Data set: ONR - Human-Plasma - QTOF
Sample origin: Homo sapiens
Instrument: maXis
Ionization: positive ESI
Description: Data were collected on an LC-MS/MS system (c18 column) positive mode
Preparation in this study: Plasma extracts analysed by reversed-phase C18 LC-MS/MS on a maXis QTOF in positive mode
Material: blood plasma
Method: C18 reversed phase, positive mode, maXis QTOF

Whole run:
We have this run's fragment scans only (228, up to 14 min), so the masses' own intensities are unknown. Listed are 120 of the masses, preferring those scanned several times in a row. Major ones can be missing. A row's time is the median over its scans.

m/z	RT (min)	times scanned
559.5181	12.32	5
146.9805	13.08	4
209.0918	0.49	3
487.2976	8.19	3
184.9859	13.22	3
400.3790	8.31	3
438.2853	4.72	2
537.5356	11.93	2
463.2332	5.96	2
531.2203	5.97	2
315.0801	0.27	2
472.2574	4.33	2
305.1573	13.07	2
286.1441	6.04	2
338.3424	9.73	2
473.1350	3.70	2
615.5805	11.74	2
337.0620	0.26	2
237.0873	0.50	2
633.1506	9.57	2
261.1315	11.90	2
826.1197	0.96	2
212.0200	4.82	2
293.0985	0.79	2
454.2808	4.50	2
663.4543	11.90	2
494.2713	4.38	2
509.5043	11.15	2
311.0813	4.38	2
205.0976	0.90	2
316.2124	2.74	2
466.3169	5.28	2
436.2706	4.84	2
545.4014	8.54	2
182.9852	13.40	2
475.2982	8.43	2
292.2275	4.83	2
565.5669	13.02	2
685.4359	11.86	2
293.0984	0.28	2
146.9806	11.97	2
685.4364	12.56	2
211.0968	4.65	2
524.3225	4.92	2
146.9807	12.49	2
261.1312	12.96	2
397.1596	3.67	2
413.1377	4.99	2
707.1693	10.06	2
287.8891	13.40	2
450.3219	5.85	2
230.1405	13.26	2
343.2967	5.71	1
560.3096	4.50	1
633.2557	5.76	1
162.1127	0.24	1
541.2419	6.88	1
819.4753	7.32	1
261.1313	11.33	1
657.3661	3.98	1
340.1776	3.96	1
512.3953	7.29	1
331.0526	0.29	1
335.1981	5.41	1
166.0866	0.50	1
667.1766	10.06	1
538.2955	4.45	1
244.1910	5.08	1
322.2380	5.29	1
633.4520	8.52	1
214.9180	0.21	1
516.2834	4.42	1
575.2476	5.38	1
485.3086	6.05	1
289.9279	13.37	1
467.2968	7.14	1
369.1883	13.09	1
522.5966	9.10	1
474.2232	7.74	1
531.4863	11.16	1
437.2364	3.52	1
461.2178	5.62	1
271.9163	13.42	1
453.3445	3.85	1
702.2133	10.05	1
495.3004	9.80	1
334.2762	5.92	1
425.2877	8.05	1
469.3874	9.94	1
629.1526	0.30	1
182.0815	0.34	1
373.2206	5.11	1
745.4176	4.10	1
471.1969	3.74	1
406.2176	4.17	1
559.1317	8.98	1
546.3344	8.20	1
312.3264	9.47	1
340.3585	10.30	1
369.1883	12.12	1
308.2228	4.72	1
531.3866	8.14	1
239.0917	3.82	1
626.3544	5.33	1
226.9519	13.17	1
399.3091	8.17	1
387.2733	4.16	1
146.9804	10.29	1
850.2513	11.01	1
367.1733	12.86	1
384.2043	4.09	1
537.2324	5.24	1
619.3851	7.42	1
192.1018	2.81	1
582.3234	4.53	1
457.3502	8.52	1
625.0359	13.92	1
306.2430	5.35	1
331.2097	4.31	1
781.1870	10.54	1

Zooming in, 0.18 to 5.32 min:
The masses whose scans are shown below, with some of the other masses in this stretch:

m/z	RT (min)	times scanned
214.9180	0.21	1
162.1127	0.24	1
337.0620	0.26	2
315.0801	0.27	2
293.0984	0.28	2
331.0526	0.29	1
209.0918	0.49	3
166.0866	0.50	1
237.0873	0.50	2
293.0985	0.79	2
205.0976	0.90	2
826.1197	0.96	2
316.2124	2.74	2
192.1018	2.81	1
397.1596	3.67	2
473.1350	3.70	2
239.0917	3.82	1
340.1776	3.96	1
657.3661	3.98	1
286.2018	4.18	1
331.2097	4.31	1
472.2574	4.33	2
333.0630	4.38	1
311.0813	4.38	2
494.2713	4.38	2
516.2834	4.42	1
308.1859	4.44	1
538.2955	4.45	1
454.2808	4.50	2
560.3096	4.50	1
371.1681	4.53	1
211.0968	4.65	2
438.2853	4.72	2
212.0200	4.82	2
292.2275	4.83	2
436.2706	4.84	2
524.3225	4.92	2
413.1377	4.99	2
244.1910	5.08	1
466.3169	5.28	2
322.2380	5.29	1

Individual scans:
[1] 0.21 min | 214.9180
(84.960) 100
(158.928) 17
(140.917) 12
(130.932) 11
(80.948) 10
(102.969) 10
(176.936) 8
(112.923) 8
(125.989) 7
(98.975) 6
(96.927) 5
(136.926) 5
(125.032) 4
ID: Reads as inorganic or metal-containing ion.

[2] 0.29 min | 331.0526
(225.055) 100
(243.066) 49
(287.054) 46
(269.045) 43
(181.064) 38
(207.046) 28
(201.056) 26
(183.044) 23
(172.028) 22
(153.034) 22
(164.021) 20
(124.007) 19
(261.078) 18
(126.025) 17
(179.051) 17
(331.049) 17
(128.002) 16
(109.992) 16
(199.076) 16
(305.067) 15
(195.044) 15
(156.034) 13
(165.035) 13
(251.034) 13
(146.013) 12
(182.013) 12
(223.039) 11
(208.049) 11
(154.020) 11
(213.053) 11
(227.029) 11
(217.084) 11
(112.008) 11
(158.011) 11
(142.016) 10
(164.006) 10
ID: Likely calcium adduct ion: CaC12H19O6S+. A better scan would help confirm this.

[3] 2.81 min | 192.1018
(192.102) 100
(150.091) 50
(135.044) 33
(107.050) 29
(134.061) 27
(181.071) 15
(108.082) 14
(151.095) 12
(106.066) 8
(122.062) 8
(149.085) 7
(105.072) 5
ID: Neutral losses: C2H2O to 150.091. By mass alone: 106.066 C7H8N+.

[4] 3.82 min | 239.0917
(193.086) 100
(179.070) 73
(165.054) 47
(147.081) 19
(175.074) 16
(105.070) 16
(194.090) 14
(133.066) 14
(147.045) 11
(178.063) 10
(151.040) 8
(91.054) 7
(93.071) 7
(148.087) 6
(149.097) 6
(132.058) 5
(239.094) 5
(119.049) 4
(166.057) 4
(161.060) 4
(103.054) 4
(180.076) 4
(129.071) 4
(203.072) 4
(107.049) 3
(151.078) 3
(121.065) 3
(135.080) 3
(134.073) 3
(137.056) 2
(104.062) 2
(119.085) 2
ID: Ion C12H15O5+, likely [M+H]+ of C12H14O5; structure open.
Ranked candidates for C12H14O5 [M+H]+:
3-carboxy-4-methyl-5-propylene-2-furanpropanoic acid, CC=Cc1oc(CCC(=O)O)c(C(=O)O)c1C, p=34%
3,4-dimethyl-5-carboxyethyl-2-furanacrylic acid, Cc1c(C=CC(=O)O)oc(CCC(=O)O)c1C, p=5%
none of these, p=61%
Annotated peaks:
91.054 = C7H7+
93.071 = C7H9+
103.054 = C8H7+
105.070 = C8H9+
119.049 = C8H7O+
133.066 = C9H9O+
147.045 = C9H7O2+ (loss of C3H8O3)
147.081 = C10H11O+ (loss of C2H4O4)
149.097 = C10H13O+ (loss of C2H2O4)
151.040 = C8H7O3+ (loss of C4H8O2)
161.060 = C10H9O2+ (loss of C2H6O3)
165.054 = C9H9O3+ (loss of C3H6O2)
179.070 = C10H11O3+ (loss of C2H4O2)
193.086 = C11H13O3+ (loss of CH2O2)
239.094 = precursor

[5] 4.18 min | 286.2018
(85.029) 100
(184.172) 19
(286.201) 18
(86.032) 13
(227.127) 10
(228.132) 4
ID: Ion formula C15H28NO4+; adduct and structure open. A better scan would help confirm this.
Annotated peaks:
85.029 = C4H5O2+
227.127 = C12H19O4+ (loss of C3H9N)
286.201 = precursor

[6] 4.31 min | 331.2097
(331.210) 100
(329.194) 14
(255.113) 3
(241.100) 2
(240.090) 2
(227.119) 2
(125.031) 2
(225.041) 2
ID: Candidate ion formulas, none certain: C21H31OS+, score 0.25.

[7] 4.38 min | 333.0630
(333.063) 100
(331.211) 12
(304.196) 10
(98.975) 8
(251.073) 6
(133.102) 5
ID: Ion formula C12H14N4NaO4S+; adduct and structure open. This ion alone may not settle the call.

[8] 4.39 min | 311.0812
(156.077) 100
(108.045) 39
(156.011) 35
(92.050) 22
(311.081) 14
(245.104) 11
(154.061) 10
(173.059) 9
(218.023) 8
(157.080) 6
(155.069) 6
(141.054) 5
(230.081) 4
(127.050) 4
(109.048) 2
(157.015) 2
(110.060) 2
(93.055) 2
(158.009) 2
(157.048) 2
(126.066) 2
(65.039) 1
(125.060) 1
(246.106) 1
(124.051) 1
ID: [M+H]+ of C12H14N4O4S, probably Sulfadimethoxine, COc1cc(NS(=O)(=O)c2ccc(N)cc2)nc(OC)n1. Likely class: Benzene and substituted derivatives.
Ranked candidates for C12H14N4O4S [M+H]+:
Sulfadimethoxine, COc1cc(NS(=O)(=O)c2ccc(N)cc2)nc(OC)n1, p=79%
sulphamoprine, COc1cc(OC)nc(NS(=O)(=O)c2ccc(N)cc2)n1, p=9%
Sulfadoxine, COc1ncnc(NS(=O)(=O)c2ccc(N)cc2)c1OC, p=5%
none of these, p=7%
Annotated peaks:
92.050 = C6H6N+
108.045 = C6H6NO+
154.061 = C6H8N3O2+
156.011 = C6H6NO2S+
156.077 = C6H10N3O2+
218.023 = C6H8N3O4S+ (loss of C6H7N)
245.104 = C12H13N4O2+ (loss of H2O2S)
311.081 = precursor

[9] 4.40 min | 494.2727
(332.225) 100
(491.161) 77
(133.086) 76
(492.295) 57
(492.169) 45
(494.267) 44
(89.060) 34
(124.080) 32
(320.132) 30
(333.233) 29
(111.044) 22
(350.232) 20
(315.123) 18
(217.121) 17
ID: By mass alone: 133.086 C6H13O3+, 111.044 C6H7O2+, 89.060 C4H9O2+. Commonly read as 133.086 (polyethylene glycol unit), 89.060 (polyethylene glycol unit), though other structures fit.

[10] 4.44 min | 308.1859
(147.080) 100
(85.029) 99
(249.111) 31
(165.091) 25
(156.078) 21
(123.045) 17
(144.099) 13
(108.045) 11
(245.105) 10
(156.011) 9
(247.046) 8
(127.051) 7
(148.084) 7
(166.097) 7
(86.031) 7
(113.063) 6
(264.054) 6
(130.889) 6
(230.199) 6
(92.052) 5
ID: Tentative composition C17H26NO4+. The call may need more than this one scan.
Ranked candidates for C17H25NO4 [M+H]+:
5-(decanoylamino)-2-hydroxybenzoic acid, CCCCCCCCCC(=O)Nc1ccc(O)c(C(=O)O)c1, p=42%
none of these, p=58%
Annotated peaks:
85.029 = C4H5O2+
108.045 = C6H6NO+
123.045 = C7H7O2+
147.080 = C10H11O+
165.091 = C10H13O2+

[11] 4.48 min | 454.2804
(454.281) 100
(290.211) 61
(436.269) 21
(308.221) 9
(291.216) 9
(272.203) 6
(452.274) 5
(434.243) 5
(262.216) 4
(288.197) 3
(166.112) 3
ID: Ion C24H40NO7+, likely [M+H]+ of C24H39NO7; structure open.
Annotated peaks:
262.216 = C17H28NO+
290.211 = C18H28NO2+
436.269 = C24H38NO6+ (loss of H2O)

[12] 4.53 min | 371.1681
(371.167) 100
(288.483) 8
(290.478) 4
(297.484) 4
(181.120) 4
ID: Tentative composition C16H28NaO8+. A better scan would help confirm this.

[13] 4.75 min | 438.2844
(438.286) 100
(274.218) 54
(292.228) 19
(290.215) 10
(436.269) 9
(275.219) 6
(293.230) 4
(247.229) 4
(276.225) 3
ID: Tentative composition C24H40NO6+.

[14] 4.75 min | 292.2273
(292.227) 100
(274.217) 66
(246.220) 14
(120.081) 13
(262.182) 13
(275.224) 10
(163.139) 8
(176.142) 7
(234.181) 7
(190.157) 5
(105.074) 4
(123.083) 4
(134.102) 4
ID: Ion C18H30NO2+, likely [M+H]+ of C18H29NO2; structure open. A better scan would help confirm this.
Annotated peaks:
120.081 = C8H10N+
274.217 = C18H28NO+ (loss of H2O)
275.224 = C18H29NO+•
292.227 = precursor

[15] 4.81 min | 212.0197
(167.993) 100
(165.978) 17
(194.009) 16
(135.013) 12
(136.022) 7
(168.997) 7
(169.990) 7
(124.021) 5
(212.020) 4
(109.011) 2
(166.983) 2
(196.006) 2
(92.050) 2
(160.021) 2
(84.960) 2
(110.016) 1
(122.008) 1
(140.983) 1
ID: [M+H]+ of C9H9NOS2, probably 2-(1,3-benzothiazol-2-ylsulfanyl)ethanol, OCCSc1nc2ccccc2s1. Likely class: Benzothiazoles.
Ranked candidates for C9H9NOS2 [M+H]+:
2-(1,3-benzothiazol-2-ylsulfanyl)ethanol, OCCSc1nc2ccccc2s1, p=73%
1-(1,3-benzothiazol-2-ylsulfanyl)ethanol, CC(O)Sc1nc2ccccc2s1, p=3%
2-(2,1-benzothiazol-3-ylsulfanyl)ethanol, OCCSc1snc2ccccc12, p=3%
none of these, p=21%
Annotated peaks:
124.021 = C6H6NS+ (loss of C3H4OS)
135.013 = C7H5NS+•
136.022 = C7H6NS+ (loss of C2H4OS)
165.978 = C7H4NS2+ (loss of C2H6O)
167.993 = C7H6NS2+ (loss of C2H4O)
194.009 = C9H8NS2+ (loss of H2O)
212.020 = precursor

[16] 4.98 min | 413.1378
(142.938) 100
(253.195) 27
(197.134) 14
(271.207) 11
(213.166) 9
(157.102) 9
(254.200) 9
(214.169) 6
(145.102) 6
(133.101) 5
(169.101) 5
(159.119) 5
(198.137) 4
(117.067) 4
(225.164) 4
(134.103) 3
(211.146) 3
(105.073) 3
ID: By mass alone: 157.102 C12H13+, 133.101 C10H13+.

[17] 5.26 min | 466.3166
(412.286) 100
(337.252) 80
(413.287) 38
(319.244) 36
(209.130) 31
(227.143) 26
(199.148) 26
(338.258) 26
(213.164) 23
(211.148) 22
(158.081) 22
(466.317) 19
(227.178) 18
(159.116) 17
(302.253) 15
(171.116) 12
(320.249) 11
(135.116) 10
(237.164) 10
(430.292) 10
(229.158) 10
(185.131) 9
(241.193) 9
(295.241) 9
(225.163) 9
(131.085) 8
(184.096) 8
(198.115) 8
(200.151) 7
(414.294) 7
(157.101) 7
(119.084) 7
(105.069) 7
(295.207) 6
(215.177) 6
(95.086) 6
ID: [M+H]+ of C26H43NO6, probably glycocholic acid, CC(CCC(=O)NCC(=O)O)C1CCC2C3C(O)CC4CC(O)CCC4(C)C3CC(O)C12C.
Ranked candidates for C26H43NO6 [M+H]+:
glycocholic acid, CC(CCC(=O)NCC(=O)O)C1CCC2C3C(O)CC4CC(O)CCC4(C)C3CC(O)C12C, p=88%
none of these, p=12%
Annotated peaks:
95.086 = C7H11+
105.069 = C8H9+
131.085 = C10H11+
157.101 = C12H13+
158.081 = C7H12NO3+
199.148 = C15H19+
211.148 = C16H19+
213.164 = C16H21+
227.143 = C16H19O+
237.164 = C18H21+
337.252 = C24H33O+
412.286 = C26H38NO3+ (loss of 3 H2O)
466.317 = precursor

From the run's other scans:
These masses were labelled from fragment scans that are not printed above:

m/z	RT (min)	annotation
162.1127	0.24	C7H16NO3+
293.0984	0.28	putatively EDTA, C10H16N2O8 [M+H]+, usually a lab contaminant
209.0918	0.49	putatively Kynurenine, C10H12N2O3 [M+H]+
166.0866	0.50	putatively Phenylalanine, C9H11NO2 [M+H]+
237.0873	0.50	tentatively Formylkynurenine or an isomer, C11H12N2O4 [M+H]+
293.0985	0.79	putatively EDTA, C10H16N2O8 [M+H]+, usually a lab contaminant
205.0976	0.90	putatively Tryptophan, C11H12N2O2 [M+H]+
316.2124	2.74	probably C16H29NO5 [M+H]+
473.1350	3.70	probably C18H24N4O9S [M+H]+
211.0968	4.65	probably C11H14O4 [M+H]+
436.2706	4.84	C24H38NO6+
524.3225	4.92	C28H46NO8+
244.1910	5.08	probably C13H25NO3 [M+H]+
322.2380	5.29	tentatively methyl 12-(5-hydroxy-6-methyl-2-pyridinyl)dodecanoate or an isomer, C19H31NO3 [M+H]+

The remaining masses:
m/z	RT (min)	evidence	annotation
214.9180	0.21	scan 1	probably an inorganic or metal-containing ion
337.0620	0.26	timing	probably [M+2Na-H]+ of the molecule that gives 293.0984 (putatively EDTA), usually a lab contaminant
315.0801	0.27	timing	probably [M+Na]+ of the molecule that gives 293.0984 (putatively EDTA), usually a lab contaminant
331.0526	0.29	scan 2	probably a calcium adduct ion
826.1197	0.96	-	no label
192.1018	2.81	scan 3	no label
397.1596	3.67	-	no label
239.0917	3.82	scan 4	probably C12H14O5 [M+H]+
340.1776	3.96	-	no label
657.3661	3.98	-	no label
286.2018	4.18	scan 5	probably C15H28NO4+
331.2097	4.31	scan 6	no label
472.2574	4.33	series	probably an ethoxylated polymer, in a series with steps of C2H4O
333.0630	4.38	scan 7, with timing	probably [M+Na]+ of the molecule that gives 311.0813 (likely Sulfadimethoxine), often an added standard
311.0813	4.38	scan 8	likely Sulfadimethoxine, C12H14N4O4S [M+H]+, often an added standard
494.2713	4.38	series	probably an ethoxylated polymer, in a series with steps of C2H4O
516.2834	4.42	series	probably an ethoxylated polymer, in a series with steps of C2H4O
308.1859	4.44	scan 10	tentatively C17H26NO4+
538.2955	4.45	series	probably an ethoxylated polymer, in a series with steps of C2H4O
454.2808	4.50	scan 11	probably C24H39NO7 [M+H]+
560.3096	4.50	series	probably an ethoxylated polymer, in a series with steps of C2H4O
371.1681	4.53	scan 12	tentatively C16H28NaO8+
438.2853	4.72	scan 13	tentatively C24H40NO6+
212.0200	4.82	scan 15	likely 2-(1,3-benzothiazol-2-ylsulfanyl)ethanol, C9H9NOS2 [M+H]+, usually a lab contaminant
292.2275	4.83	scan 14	probably C18H29NO2 [M+H]+
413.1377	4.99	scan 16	no label
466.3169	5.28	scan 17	likely glycocholic acid, C26H43NO6 [M+H]+

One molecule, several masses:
- At 0.28 min, 3 masses probably come from one molecule, putatively EDTA (C10H16N2O8), usually a lab contaminant: 293.0984 [M+H]+, 315.0801 [M+Na]+ and 337.0620 [M+2Na-H]+.
- At 4.38 min, 2 masses probably come from one molecule, likely Sulfadimethoxine (C12H14N4O4S), often an added standard: 311.0813 [M+H]+ and 333.0630 [M+Na]+.